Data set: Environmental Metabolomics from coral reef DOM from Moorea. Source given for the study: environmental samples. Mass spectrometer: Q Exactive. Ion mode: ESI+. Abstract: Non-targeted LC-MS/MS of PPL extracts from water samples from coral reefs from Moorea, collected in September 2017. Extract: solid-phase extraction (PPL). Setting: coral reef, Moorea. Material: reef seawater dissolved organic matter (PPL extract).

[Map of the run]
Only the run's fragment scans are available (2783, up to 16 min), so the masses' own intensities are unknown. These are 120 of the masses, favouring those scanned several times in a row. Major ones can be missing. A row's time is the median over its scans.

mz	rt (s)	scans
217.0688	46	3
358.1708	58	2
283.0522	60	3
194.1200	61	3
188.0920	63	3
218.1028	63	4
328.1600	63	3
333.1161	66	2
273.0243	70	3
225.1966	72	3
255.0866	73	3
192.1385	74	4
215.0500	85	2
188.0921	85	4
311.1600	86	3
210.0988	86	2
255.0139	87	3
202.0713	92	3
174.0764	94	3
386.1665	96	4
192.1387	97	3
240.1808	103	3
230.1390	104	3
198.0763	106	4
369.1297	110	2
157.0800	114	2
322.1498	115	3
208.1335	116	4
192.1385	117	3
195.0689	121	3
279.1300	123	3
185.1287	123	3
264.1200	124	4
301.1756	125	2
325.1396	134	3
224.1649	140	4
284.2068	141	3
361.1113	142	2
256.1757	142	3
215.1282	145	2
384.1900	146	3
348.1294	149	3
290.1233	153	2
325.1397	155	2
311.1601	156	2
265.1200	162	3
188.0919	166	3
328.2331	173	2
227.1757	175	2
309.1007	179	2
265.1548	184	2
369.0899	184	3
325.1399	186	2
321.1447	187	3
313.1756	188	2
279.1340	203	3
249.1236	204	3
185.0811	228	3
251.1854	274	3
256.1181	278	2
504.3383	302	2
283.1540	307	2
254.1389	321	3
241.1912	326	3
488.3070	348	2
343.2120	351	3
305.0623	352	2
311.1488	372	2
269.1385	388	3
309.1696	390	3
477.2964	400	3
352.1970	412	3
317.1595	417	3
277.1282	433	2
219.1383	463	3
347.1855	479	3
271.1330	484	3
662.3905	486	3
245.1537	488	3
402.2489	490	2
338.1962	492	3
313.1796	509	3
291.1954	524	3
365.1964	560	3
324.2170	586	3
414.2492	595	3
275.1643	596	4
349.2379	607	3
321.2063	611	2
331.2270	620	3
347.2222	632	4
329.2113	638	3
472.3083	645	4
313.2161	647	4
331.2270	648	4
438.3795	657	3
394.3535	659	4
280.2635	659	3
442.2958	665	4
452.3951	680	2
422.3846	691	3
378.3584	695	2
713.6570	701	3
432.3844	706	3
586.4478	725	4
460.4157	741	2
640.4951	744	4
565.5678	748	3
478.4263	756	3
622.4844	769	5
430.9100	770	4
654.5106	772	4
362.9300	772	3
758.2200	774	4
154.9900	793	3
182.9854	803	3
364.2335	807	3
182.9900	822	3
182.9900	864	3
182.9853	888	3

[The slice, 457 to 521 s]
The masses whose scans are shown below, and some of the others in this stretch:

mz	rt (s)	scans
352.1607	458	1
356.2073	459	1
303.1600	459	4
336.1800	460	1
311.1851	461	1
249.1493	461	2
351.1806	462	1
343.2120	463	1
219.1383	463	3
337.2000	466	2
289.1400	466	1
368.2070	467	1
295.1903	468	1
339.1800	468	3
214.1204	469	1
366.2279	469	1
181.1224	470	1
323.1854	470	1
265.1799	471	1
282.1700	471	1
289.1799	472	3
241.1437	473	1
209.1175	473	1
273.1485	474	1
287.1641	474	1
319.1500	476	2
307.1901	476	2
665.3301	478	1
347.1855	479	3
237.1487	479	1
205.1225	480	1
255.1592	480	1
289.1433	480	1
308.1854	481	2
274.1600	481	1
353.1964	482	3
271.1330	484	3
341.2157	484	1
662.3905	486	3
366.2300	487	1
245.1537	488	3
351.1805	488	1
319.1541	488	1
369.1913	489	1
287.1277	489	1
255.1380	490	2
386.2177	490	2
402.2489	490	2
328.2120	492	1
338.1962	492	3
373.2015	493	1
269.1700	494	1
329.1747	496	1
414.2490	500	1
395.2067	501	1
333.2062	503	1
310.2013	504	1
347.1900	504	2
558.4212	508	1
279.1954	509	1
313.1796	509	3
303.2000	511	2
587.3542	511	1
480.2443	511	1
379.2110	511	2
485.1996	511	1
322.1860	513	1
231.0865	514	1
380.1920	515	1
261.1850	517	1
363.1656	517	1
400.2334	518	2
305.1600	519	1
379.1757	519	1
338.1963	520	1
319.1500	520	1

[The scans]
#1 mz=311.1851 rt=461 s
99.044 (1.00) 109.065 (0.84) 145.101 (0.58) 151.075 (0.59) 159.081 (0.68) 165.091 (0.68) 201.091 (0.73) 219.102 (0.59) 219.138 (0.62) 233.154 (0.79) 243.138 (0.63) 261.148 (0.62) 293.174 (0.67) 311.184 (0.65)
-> Ion formula C17H27O5+; adduct and structure open. Another ion of the same compound would help confirm this.
Assigned peaks: 99.044 C5H7O2+ | 109.065 C7H9O+ | 151.075 C9H11O2+ (C8H16O3 lost) | 159.081 C11H11O+ | 165.091 C10H13O2+ (C7H14O3 lost) | 219.138 C14H19O2+ (C3H8O3 lost) | 233.154 C15H21O2+ (C2H6O3 lost) | 243.138 C16H19O2+ | 311.184 C17H27O5+ (precursor)

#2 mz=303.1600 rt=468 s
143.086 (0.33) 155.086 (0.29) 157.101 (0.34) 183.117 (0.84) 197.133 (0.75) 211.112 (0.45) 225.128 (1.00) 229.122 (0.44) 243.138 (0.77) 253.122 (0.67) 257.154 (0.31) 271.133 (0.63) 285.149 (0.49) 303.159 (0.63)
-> Ion formula C18H23O4+; adduct and structure open.
Assigned peaks: 143.086 C11H11+ (C7H12O4 lost) | 155.086 C12H11+ (C6H12O4 lost) | 157.101 C12H13+ (C6H10O4 lost) | 183.117 C14H15+ (C4H8O4 lost) | 197.133 C15H17+ (C3H6O4 lost) | 211.112 C15H15O+ (C3H8O3 lost) | 225.128 C16H17O+ (C2H6O3 lost) | 229.122 C15H17O2+ (C3H6O2 lost) | 243.138 C16H19O2+ (C2H4O2 lost) | 253.122 C17H17O2+ | 257.154 C17H21O2+ (CH2O2 lost) | 271.133 C17H19O3+ (CH4O lost) | 285.149 C18H21O3+ (H2O lost) | 303.159 C18H23O4+ (precursor)

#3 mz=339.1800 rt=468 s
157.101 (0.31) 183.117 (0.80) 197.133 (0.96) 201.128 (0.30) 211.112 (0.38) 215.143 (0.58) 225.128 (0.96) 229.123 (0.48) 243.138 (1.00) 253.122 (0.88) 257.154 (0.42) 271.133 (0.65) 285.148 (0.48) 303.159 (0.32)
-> Ion C18H27O6+, likely [M+H]+ of C18H26O6; structure open.
Assigned peaks: 157.101 C12H13+ (C6H14O6 lost) | 183.117 C14H15+ | 197.133 C15H17+ | 201.128 C14H17O+ (C4H10O5 lost) | 211.112 C15H15O+ | 215.143 C15H19O+ (C3H8O5 lost) | 225.128 C16H17O+ | 229.123 C15H17O2+ | 243.138 C16H19O2+ | 253.122 C17H17O2+ | 257.154 C17H21O2+ | 271.133 C17H19O3+ | 285.148 C18H21O3+ (3 H2O lost) | 303.159 C18H23O4+ (2 H2O lost)

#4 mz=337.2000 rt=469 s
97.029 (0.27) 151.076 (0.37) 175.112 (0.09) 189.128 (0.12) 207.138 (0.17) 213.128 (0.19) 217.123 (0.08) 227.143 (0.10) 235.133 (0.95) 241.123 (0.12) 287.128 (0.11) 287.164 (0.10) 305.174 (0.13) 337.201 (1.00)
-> Ion formula C19H29O5+; adduct and structure open.
Assigned peaks: 97.029 C5H5O2+ | 151.076 C9H11O2+ (C10H18O3 lost) | 175.112 C12H15O+ (C7H14O4 lost) | 189.128 C13H17O+ (C6H12O4 lost) | 207.138 C13H19O2+ (C6H10O3 lost) | 217.123 C14H17O2+ (C5H12O3 lost) | 227.143 C16H19O+ | 235.133 C14H19O3+ (C5H10O2 lost) | 241.123 C16H17O2+ | 287.164 C18H23O3+ | 305.174 C18H25O4+ (CH4O lost) | 337.201 C19H29O5+ (precursor)

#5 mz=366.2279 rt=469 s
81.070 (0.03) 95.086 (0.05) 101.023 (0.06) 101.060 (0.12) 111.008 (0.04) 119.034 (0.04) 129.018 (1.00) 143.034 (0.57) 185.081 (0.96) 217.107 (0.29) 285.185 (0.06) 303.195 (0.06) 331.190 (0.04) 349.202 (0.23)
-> Ion C20H32NO5+, likely [M+NH4]+ of C20H28O5; structure open.
Structure candidates for C20H28O5 [M+NH4]+, most likely first: Gibberellin A53, C=C1CC23CC1(O)CCC2C1(C)CCCC(C)(C(=O)O)C1C3C(=O)O 17% | C=C1CC23CC1CCC2C1(CO)CCCC(C)(C(=O)O)C1C3C(=O)O 9% | Gibberellin A14, C=C1CC23CC1CCC2C1(C)CCC(O)C(C)(C(=O)O)C1C3C(=O)O 7% | C=C1C(=O)OC23CCC4C(C)(C(=O)O)CCCC4(C)C2CCC1(O)C3 5% | CC12CC(O)C3C(CC1=O)(C2)C(=O)CC1C(C)(C(=O)O)CCCC13C 4% | something else 58%
Assigned peaks: 95.086 C7H11+ | 101.023 C4H5O3+ | 101.060 C5H9O2+ | 111.008 C5H3O3+ | 119.034 C4H7O4+ | 129.018 C5H5O4+ | 143.034 C6H7O4+ | 185.081 C9H13O4+ (C11H19NO lost) | 217.107 C10H17O5+ (C10H15N lost) | 285.185 C19H25O2+ | 349.202 C20H29O5+ (NH3 lost)

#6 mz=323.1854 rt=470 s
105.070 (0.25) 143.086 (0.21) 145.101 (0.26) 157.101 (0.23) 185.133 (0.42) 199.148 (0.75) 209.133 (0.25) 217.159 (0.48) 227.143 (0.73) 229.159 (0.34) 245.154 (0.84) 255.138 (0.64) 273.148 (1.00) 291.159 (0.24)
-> Ion formula C18H27O5+; adduct and structure open.
Assigned peaks: 105.070 C8H9+ | 143.086 C11H11+ (C7H16O5 lost) | 157.101 C12H13+ (C6H14O5 lost) | 185.133 C14H17+ (C4H10O5 lost) | 199.148 C15H19+ (C3H8O5 lost) | 209.133 C16H17+ | 217.159 C15H21O+ (C3H6O4 lost) | 227.143 C16H19O+ | 229.159 C16H21O+ (C2H6O4 lost) | 245.154 C16H21O2+ (C2H6O3 lost) | 255.138 C17H19O2+ | 273.148 C17H21O3+ | 291.159 C17H23O4+ (CH4O lost)

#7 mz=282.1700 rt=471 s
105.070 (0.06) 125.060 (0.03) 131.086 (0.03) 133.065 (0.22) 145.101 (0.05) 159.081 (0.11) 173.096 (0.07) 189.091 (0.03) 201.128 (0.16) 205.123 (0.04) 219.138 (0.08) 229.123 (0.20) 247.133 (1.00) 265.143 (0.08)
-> Ion C15H24NO4+, likely [M+NH4]+ of C15H20O4; structure open. Class: Prenol lipids.
Assigned peaks: 105.070 C8H9+ (C7H15NO4 lost) | 133.065 C9H9O+ (C6H15NO3 lost) | 173.096 C12H13O+ | 201.128 C14H17O+ | 205.123 C13H17O2+ (C2H7NO2 lost) | 219.138 C14H19O2+ (CH5NO2 lost) | 229.123 C15H17O2+ (2 H2O + NH3 lost) | 247.133 C15H19O3+ (H2O + NH3 lost) | 265.143 C15H21O4+ (NH3 lost)

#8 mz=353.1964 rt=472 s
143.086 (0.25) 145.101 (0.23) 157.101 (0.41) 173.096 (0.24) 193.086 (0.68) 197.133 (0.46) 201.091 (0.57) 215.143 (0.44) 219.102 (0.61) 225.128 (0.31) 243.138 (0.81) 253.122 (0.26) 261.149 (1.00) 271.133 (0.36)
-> Ion C19H29O6+, likely [M+H]+ of C19H28O6; structure open.
Assigned peaks: 143.086 C11H11+ | 157.101 C12H13+ (C7H16O6 lost) | 173.096 C12H13O+ (C7H16O5 lost) | 193.086 C11H13O3+ (C8H16O3 lost) | 215.143 C15H19O+ (C4H10O5 lost) | 219.102 C13H15O3+ (C6H14O3 lost) | 225.128 C16H17O+ | 243.138 C16H19O2+ | 253.122 C17H17O2+ | 261.149 C16H21O3+ (C3H8O3 lost) | 271.133 C17H19O3+

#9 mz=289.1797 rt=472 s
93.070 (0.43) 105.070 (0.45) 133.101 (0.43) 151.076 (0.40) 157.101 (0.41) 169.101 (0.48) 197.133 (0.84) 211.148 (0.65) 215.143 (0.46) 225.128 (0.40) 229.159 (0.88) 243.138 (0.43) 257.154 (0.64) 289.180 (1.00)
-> Ion formula C18H25O3+; adduct and structure open.
Assigned peaks: 93.070 C7H9+ (C11H16O3 lost) | 105.070 C8H9+ (C10H16O3 lost) | 133.101 C10H13+ (C8H12O3 lost) | 151.076 C9H11O2+ (C9H14O lost) | 157.101 C12H13+ (C6H12O3 lost) | 169.101 C13H13+ (C5H12O3 lost) | 197.133 C15H17+ (C3H8O3 lost) | 211.148 C16H19+ (C2H6O3 lost) | 215.143 C15H19O+ (C3H6O2 lost) | 225.128 C16H17O+ | 229.159 C16H21O+ (C2H4O2 lost) | 243.138 C16H19O2+ (C2H6O lost) | 257.154 C17H21O2+ (CH4O lost) | 289.180 C18H25O3+ (precursor)

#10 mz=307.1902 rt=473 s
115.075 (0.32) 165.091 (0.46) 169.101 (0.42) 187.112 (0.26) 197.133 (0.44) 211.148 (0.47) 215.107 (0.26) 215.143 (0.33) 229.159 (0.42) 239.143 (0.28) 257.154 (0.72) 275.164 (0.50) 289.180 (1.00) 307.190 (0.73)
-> Tentative composition C18H27O4+.
Assigned peaks: 115.075 C6H11O2+ (C12H16O2 lost) | 165.091 C10H13O2+ (C8H14O2 lost) | 187.112 C13H15O+ (C5H12O3 lost) | 197.133 C15H17+ | 211.148 C16H19+ | 215.143 C15H19O+ (C3H8O3 lost) | 229.159 C16H21O+ (C2H6O3 lost) | 239.143 C17H19O+ | 257.154 C17H21O2+ | 275.164 C17H23O3+ (CH4O lost) | 289.180 C18H25O3+ (H2O lost) | 307.190 C18H27O4+ (precursor)

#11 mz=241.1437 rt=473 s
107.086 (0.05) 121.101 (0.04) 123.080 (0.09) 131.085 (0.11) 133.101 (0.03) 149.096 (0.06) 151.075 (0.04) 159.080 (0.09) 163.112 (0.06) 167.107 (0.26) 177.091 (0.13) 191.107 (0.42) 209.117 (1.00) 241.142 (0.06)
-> Ion C13H21O4+, likely [M+H]+ of C13H20O4; structure open.
Assigned peaks: 107.086 C8H11+ (C5H10O4 lost) | 123.080 C8H11O+ (C5H10O3 lost) | 149.096 C10H13O+ (C3H8O3 lost) | 159.080 C11H11O+ | 163.112 C11H15O+ (C2H6O3 lost) | 167.107 C10H15O2+ (C3H6O2 lost) | 177.091 C11H13O2+ | 191.107 C12H15O2+ | 209.117 C12H17O3+ (CH4O lost) | 241.142 C13H21O4+ (precursor)

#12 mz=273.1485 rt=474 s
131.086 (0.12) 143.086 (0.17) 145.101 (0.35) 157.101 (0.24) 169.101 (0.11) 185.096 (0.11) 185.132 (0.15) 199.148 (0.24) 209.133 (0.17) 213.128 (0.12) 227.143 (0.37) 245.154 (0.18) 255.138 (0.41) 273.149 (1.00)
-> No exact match. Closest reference: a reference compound, C=C1C(=O)OC2C1CCC(C)C(CCC(=O)O)C2(C)O ([M+H-2H2O]+ 247.1329), shifted by +26.0157 (+C2H2). That gives C17H21O3+. The scaffold is a hypothesis.
Assigned peaks: 143.086 C11H11+ (C6H10O3 lost) | 157.101 C12H13+ (C5H8O3 lost) | 169.101 C13H13+ (C4H8O3 lost) | 185.096 C13H13O+ (C4H8O2 lost) | 185.132 C14H17+ (C3H4O3 lost) | 199.148 C15H19+ (C2H2O3 lost) | 209.133 C16H17+ (CH2O2 + H2O lost) | 213.128 C15H17O+ (C2H4O2 lost) | 227.143 C16H19O+ (CH2O2 lost) | 245.154 C16H21O2+ (CO lost) | 255.138 C17H19O2+ (H2O lost) | 273.149 C17H21O3+ (precursor)

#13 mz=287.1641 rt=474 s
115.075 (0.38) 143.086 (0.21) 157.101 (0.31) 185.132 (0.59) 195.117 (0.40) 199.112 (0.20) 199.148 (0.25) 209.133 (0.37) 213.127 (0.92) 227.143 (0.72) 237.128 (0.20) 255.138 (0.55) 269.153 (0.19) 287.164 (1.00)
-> Ion formula C18H23O3+; adduct and structure open.
Assigned peaks: 115.075 C6H11O2+ (C12H12O lost) | 143.086 C11H11+ (C7H12O3 lost) | 157.101 C12H13+ (C6H10O3 lost) | 185.132 C14H17+ (C4H6O3 lost) | 195.117 C15H15+ (C3H8O3 lost) | 199.112 C14H15O+ (C4H8O2 lost) | 199.148 C15H19+ (C3H4O3 lost) | 209.133 C16H17+ (C2H6O3 lost) | 213.127 C15H17O+ (C3H6O2 lost) | 227.143 C16H19O+ (C2H4O2 lost) | 237.128 C17H17O+ | 255.138 C17H19O2+ (CH4O lost) | 269.153 C18H21O2+ (H2O lost) | 287.164 C18H23O3+ (precursor)

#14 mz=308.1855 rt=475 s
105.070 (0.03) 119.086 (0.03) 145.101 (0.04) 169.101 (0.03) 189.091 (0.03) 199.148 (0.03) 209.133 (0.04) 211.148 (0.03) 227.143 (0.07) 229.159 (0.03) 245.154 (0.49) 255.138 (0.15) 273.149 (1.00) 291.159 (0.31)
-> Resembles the [M+NH4]+ spectrum of Psilostachyin B (C=C1C(=O)OC2C1CCC(C)=C1CCC(=O)OC12C, m/z 280.1543); the precursor differs by +C2H4. Formula C17H22O4, [M+NH4]+. The link is tentative.
Assigned peaks: 105.070 C8H9+ | 119.086 C9H11+ (C8H15NO4 lost) | 169.101 C13H13+ | 189.091 C12H13O2+ (C5H13NO2 lost) | 199.148 C15H19+ (C2H7NO4 lost) | 227.143 C16H19O+ | 229.159 C16H21O+ (CH5NO3 lost) | 245.154 C16H21O2+ (CH5NO2 lost) | 255.138 C17H19O2+ (2 H2O + NH3 lost) | 273.149 C17H21O3+ (H2O + NH3 lost) | 291.159 C17H23O4+ (NH3 lost)

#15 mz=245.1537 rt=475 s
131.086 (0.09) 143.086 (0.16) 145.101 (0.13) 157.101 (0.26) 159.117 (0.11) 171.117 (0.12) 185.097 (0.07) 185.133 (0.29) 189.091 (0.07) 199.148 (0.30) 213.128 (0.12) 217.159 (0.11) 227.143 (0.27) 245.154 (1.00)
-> Ion formula C16H21O2+; adduct and structure open.
Assigned peaks: 143.086 C11H11+ (C5H10O2 lost) | 157.101 C12H13+ (C4H8O2 lost) | 159.117 C12H15+ (C4H6O2 lost) | 171.117 C13H15+ (C3H6O2 lost) | 185.097 C13H13O+ (C3H8O lost) | 185.133 C14H17+ (C2H4O2 lost) | 189.091 C12H13O2+ (C4H8 lost) | 199.148 C15H19+ (CH2O2 lost) | 213.128 C15H17O+ (CH4O lost) | 217.159 C15H21O+ (CO lost) | 227.143 C16H19O+ (H2O lost) | 245.154 C16H21O2+ (precursor)

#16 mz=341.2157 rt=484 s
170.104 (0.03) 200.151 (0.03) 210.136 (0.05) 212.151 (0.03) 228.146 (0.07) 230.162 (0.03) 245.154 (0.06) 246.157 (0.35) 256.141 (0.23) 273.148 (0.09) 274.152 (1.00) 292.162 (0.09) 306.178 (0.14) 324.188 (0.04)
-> Tentative composition C18H30NO5+. What was isolated is the M+1 isotope of that ion.

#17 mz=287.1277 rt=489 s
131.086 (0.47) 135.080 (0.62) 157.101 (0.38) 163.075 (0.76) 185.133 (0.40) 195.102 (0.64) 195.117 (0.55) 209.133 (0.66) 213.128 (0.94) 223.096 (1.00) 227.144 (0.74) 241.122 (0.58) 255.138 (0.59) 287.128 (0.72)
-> Ion formula C17H19O4+; adduct and structure open.
Assigned peaks: 135.080 C9H11O+ (C8H8O3 lost) | 157.101 C12H13+ (C5H6O4 lost) | 163.075 C10H11O2+ (C7H8O2 lost) | 185.133 C14H17+ (C3H2O4 lost) | 195.102 C11H15O3+ (C6H4O lost) | 195.117 C15H15+ (C2H4O4 lost) | 209.133 C16H17+ (CH2O4 lost) | 213.128 C15H17O+ (C2H2O3 lost) | 241.122 C16H17O2+ (CH2O2 lost) | 287.128 C17H19O4+ (precursor)

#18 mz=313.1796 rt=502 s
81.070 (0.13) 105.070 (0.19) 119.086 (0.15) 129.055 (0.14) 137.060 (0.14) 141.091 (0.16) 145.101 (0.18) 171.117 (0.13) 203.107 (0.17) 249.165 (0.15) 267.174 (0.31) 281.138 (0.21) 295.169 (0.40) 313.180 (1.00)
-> Ion formula C20H25O3+; adduct and structure open.
Assigned peaks: 81.070 C6H9+ | 105.070 C8H9+ | 119.086 C9H11+ (C11H14O3 lost) | 129.055 C6H9O3+ (C14H16 lost) | 137.060 C8H9O2+ (C12H16O lost) | 141.091 C8H13O2+ (C12H12O lost) | 171.117 C13H15+ (C7H10O3 lost) | 203.107 C13H15O2+ (C7H10O lost) | 267.174 C19H23O+ (CH2O2 lost) | 295.169 C20H23O2+ (H2O lost) | 313.180 C20H25O3+ (precursor)

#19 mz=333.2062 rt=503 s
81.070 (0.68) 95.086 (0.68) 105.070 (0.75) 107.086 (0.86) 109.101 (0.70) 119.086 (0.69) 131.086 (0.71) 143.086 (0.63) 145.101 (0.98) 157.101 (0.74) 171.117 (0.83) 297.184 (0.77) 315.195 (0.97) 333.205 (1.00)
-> Ion formula C20H29O4+; adduct and structure open.
Assigned peaks: 81.070 C6H9+ | 95.086 C7H11+ | 105.070 C8H9+ | 107.086 C8H11+ | 109.101 C8H13+ | 119.086 C9H11+ | 143.086 C11H11+ (C9H18O4 lost) | 157.101 C12H13+ (C8H16O4 lost) | 171.117 C13H15+ (C7H14O4 lost) | 297.184 C20H25O2+ (2 H2O lost) | 315.195 C20H27O3+ (H2O lost) | 333.205 C20H29O4+ (precursor)

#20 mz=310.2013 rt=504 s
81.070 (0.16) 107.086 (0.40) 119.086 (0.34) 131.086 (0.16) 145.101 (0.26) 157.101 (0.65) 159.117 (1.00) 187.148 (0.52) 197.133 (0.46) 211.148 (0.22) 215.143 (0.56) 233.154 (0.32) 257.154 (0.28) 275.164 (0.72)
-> Ion C17H28NO4+, likely [M+NH4]+ of C17H24O4; structure open.
Assigned peaks: 81.070 C6H9+ | 107.086 C8H11+ | 119.086 C9H11+ (C8H17NO4 lost) | 157.101 C12H13+ | 159.117 C12H15+ (C5H13NO4 lost) | 187.148 C14H19+ (C3H9NO4 lost) | 197.133 C15H17+ | 211.148 C16H19+ | 215.143 C15H19O+ | 233.154 C15H21O2+ (C2H7NO2 lost) | 257.154 C17H21O2+ (2 H2O + NH3 lost) | 275.164 C17H23O3+ (H2O + NH3 lost)

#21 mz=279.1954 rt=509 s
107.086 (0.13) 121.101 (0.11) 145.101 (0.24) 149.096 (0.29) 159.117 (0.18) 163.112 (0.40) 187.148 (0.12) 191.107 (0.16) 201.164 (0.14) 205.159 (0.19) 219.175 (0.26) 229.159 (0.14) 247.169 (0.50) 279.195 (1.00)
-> Ion formula C17H27O3+; adduct and structure open.
Assigned peaks: 107.086 C8H11+ (C9H16O3 lost) | 121.101 C9H13+ (C8H14O3 lost) | 149.096 C10H13O+ (C7H14O2 lost) | 159.117 C12H15+ (C5H12O3 lost) | 163.112 C11H15O+ (C6H12O2 lost) | 187.148 C14H19+ (C3H8O3 lost) | 191.107 C12H15O2+ (C5H12O lost) | 201.164 C15H21+ (C2H6O3 lost) | 205.159 C14H21O+ (C3H6O2 lost) | 219.175 C15H23O+ (C2H4O2 lost) | 229.159 C16H21O+ | 247.169 C16H23O2+ (CH4O lost) | 279.195 C17H27O3+ (precursor)

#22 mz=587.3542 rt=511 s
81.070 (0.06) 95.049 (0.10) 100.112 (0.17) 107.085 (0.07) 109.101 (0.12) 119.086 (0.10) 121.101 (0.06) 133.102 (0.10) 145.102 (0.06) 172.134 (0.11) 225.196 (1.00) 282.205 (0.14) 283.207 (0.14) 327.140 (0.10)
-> Tentative composition C29H51N2O10+. Another ion of the same compound would help confirm this.
Assigned peaks: 81.070 C6H9+ | 95.049 C6H7O+ | 100.112 C6H14N+ | 107.085 C8H11+ | 109.101 C8H13+ | 119.086 C9H11+ | 121.101 C9H13+ | 133.102 C10H13+ | 172.134 C9H18NO2+ | 225.196 C13H25N2O+ | 327.140 C11H23N2O9+

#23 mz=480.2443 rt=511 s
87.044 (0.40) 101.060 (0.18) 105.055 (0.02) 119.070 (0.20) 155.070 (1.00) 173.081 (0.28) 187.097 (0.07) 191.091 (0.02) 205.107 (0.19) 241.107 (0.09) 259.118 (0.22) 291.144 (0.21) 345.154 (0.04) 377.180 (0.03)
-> Ion C21H38NO11+, likely [M+NH4]+ of C21H34O11; structure open. Class: Carboxylic acids and derivatives.
Structure candidates for C21H34O11 [M+NH4]+, most likely first: COC(=O)CC(C)OC(=O)CC(C)OC(=O)CC(C)OC(=O)CC(C)OC(=O)CC(C)O (in silico) 18% | something else 82%
Assigned peaks: 87.044 C4H7O2+ | 101.060 C5H9O2+ | 119.070 C5H11O3+ | 155.070 C8H11O3+ | 173.081 C8H13O4+ | 187.097 C9H15O4+ | 205.107 C9H17O5+ | 241.107 C12H17O5+ | 259.118 C12H19O6+ | 291.144 C13H23O7+ (C8H15NO4 lost)

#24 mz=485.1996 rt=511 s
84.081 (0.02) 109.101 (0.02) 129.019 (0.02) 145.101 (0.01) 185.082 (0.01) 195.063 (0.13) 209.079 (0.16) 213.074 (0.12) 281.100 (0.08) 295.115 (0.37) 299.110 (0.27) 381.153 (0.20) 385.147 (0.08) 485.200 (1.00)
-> Comes out with scan 23, and the two masses fit one molecule, C21H34O11, as [M+NH4]+ there and [M+Na]+ here. So this ion is probably C21H34NaO11+.
Structure candidates for C21H34O11 [M+Na]+, most likely first: COC(=O)CC(C)OC(=O)CC(C)OC(=O)CC(C)OC(=O)CC(C)OC(=O)CC(C)O (in silico) 23% | something else 77%
Assigned peaks: 109.101 C8H13+ | 129.019 C5H5O4+ | 195.063 C8H12NaO4+ | 209.079 C9H14NaO4+ | 213.074 C8H14NaO5+ | 281.100 C12H18NaO6+ | 295.115 C13H20NaO6+ (C8H14O5 lost) | 299.110 C12H20NaO7+ (C9H14O4 lost) | 381.153 C17H26NaO8+ (C4H8O3 lost) | 385.147 C16H26NaO9+ (C5H8O2 lost) | 485.200 C21H34NaO11+ (precursor)

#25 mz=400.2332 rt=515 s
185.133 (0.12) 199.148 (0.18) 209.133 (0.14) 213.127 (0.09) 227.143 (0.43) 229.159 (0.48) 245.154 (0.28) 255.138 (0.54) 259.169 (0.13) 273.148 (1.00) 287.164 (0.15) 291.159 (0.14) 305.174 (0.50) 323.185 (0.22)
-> Ion C20H34NO7+, likely [M+NH4]+ of C20H30O7; structure open.
Assigned peaks: 185.133 C14H17+ | 199.148 C15H19+ | 209.133 C16H17+ | 213.127 C15H17O+ | 255.138 C17H19O2+ | 259.169 C17H23O2+ | 273.148 C17H21O3+ | 287.164 C18H23O3+ | 291.159 C17H23O4+ | 305.174 C18H25O4+ | 323.185 C18H27O5+ (C2H7NO2 lost)

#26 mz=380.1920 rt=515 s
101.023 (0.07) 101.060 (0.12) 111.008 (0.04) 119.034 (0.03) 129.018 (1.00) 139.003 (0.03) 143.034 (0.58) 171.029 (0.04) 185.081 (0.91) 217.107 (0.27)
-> Ion C16H30NO9+, likely [M+NH4]+ of C16H26O9; structure open. Class: Carboxylic acids and derivatives.
Assigned peaks: 101.023 C4H5O3+ | 101.060 C5H9O2+ | 129.018 C5H5O4+ | 143.034 C6H7O4+ | 185.081 C9H13O4+ (C7H17NO5 lost) | 217.107 C10H17O5+ (C6H13NO4 lost)

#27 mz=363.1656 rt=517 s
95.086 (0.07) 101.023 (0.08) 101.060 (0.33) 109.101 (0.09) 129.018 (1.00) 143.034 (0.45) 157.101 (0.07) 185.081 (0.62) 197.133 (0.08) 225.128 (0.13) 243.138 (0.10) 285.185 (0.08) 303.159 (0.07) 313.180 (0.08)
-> Comes out with scan 26, and together they fit one molecule, C16H26O9, as [M+NH4]+ there and [M+H]+ here. [M+H]+ of C16H26O9; a weak lead is CCCCOC(=O)OC(=O)CC(O)(CC(=O)OC)C(=O)OCCCC or something close to it. Class: Carboxylic acids and derivatives.
Assigned peaks: 95.086 C7H11+ | 101.023 C4H5O3+ | 101.060 C5H9O2+ | 109.101 C8H13+ | 129.018 C5H5O4+ | 143.034 C6H7O4+ | 157.101 C12H13+ | 185.081 C9H13O4+ (C7H14O5 lost) | 197.133 C15H17+

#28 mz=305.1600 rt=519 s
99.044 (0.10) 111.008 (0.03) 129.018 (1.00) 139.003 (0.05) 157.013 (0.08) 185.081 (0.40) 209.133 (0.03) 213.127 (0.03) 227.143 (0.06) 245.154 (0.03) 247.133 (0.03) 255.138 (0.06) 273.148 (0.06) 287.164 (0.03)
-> Ion C14H25O7+, likely [M+H]+ of C14H24O7; structure open. Class: Carboxylic acids and derivatives.
Assigned peaks: 99.044 C5H7O2+ | 129.018 C5H5O4+ (C9H20O3 lost) | 157.013 C6H5O5+ | 185.081 C9H13O4+ (C5H12O3 lost)

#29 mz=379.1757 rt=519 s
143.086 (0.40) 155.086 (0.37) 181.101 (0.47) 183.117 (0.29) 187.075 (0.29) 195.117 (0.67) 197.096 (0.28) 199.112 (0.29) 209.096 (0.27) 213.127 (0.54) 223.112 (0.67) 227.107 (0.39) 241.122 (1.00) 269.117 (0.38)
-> Ion C20H27O7+, likely [M+H]+ of C20H26O7; structure open.
Structure candidates for C20H26O7 [M+H]+, most likely first: COC(=O)CC1OC(=O)C=C2C3(C)CCCC(C)(C(C)=O)C3C(O)C3OC213 16% | something else 84%
Assigned peaks: 143.086 C11H11+ | 155.086 C12H11+ | 181.101 C14H13+ (C6H14O7 lost) | 183.117 C14H15+ (C6H12O7 lost) | 187.075 C12H11O2+ (C8H16O5 lost) | 195.117 C15H15+ (C5H12O7 lost) | 197.096 C14H13O+ (C6H14O6 lost) | 199.112 C14H15O+ (C6H12O6 lost) | 213.127 C15H17O+ (C5H10O6 lost) | 227.107 C15H15O2+ (C5H12O5 lost) | 241.122 C16H17O2+ (C4H10O5 lost) | 269.117 C17H17O3+

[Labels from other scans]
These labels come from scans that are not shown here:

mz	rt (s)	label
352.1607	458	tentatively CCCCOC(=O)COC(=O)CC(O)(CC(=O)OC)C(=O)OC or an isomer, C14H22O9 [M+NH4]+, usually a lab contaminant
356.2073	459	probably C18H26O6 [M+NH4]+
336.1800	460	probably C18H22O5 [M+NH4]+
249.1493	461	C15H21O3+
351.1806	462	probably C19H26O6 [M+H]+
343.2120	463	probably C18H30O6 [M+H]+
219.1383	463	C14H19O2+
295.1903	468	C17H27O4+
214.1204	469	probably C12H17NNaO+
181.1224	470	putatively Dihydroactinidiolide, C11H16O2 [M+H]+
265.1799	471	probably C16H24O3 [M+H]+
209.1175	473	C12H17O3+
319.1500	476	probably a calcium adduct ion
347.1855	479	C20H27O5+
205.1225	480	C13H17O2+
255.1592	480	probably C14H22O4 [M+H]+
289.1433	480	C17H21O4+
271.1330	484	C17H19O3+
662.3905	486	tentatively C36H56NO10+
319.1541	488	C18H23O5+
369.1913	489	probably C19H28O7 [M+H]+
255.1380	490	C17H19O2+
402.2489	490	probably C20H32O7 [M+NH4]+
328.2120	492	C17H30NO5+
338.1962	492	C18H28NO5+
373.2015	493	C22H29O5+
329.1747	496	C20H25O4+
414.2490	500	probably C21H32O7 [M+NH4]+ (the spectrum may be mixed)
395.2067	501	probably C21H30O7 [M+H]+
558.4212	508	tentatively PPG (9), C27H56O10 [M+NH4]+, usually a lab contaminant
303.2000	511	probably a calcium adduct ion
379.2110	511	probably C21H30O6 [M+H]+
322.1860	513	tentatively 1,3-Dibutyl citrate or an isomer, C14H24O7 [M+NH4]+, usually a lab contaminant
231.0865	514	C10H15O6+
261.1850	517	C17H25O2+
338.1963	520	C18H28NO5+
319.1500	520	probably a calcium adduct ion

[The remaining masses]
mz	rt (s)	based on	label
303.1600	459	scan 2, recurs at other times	C18H23O4+ (perhaps background, or a peak's tail)
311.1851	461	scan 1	probably C17H27O5+
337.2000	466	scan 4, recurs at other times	C19H29O5+ (perhaps background, or a peak's tail)
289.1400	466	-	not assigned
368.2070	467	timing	probably [M+NH4]+ of the molecule that gives 351.1806 (C19H26O6)
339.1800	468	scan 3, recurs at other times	probably C18H26O6 [M+H]+ (perhaps background, or a peak's tail)
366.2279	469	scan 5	probably C20H28O5 [M+NH4]+
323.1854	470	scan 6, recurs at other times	C18H27O5+ (perhaps background, or a peak's tail)
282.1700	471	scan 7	probably C15H20O4 [M+NH4]+
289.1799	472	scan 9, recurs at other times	C18H25O3+ (perhaps background, or a peak's tail)
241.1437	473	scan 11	probably C13H20O4 [M+H]+
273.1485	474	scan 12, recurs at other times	C17H21O3+ (perhaps background, or a peak's tail)
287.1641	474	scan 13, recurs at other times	C18H23O3+ (perhaps background, or a peak's tail)
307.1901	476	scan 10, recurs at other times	tentatively C18H27O4+ (perhaps background, or a peak's tail)
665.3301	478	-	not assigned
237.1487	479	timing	probably [M+H-H2O]+ of the molecule that gives 255.1592 (C14H22O4)
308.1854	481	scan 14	probably C17H22O4 [M+NH4]+
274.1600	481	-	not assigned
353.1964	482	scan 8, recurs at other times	probably C19H28O6 [M+H]+ (perhaps background, or a peak's tail)
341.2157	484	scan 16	perhaps an isotope peak of C18H30NO5+
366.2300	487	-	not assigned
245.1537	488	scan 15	C16H21O2+
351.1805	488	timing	probably [M+H-H2O]+ of the molecule that gives 369.1913 (C19H28O7)
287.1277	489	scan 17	C17H19O4+
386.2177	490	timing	probably [M+NH4]+ of the molecule that gives 369.1913 (C19H28O7)
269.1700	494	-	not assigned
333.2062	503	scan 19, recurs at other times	C20H29O4+ (perhaps background, or a peak's tail)
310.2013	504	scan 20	probably C17H24O4 [M+NH4]+
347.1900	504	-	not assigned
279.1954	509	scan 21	C17H27O3+
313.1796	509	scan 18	C20H25O3+
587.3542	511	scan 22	tentatively C29H51N2O10+
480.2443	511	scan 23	probably C21H34O11 [M+NH4]+
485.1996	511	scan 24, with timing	probably [M+Na]+ of the molecule that gives 480.2443 (C21H34O11)
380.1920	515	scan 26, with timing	probably [M+NH4]+ of the molecule that gives 363.1656 (tentatively CCCCOC(=O)OC(=O)CC(O)(CC(=O)OC)C(=O)OCCCC or an isomer)
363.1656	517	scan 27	tentatively CCCCOC(=O)OC(=O)CC(O)(CC(=O)OC)C(=O)OCCCC or an isomer, C16H26O9 [M+H]+
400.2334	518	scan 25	probably C20H30O7 [M+NH4]+
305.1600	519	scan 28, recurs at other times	probably C14H24O7 [M+H]+ (perhaps background, or a peak's tail)
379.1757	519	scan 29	probably C20H26O7 [M+H]+

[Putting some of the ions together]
- At 462 s, 2 masses probably come from one molecule, C19H26O6: 351.1806 [M+H]+ and 368.2070 [M+NH4]+.
- At 480 s, 2 masses probably come from one molecule, C14H22O4: 255.1592 [M+H]+ and 237.1487 [M+H-H2O]+.
- At 489 s, 3 masses probably come from one molecule, C19H28O7: 369.1913 [M+H]+, 386.2177 [M+NH4]+ and 351.1805 [M+H-H2O]+.
- At 511 s, 2 masses probably come from one molecule, C21H34O11: 480.2443 [M+NH4]+ and 485.1996 [M+Na]+.
- At 517 s, 2 masses probably come from one molecule, tentatively CCCCOC(=O)OC(=O)CC(O)(CC(=O)OC)C(=O)OCCCC or an isomer (C16H26O9): 363.1656 [M+H]+ and 380.1920 [M+NH4]+.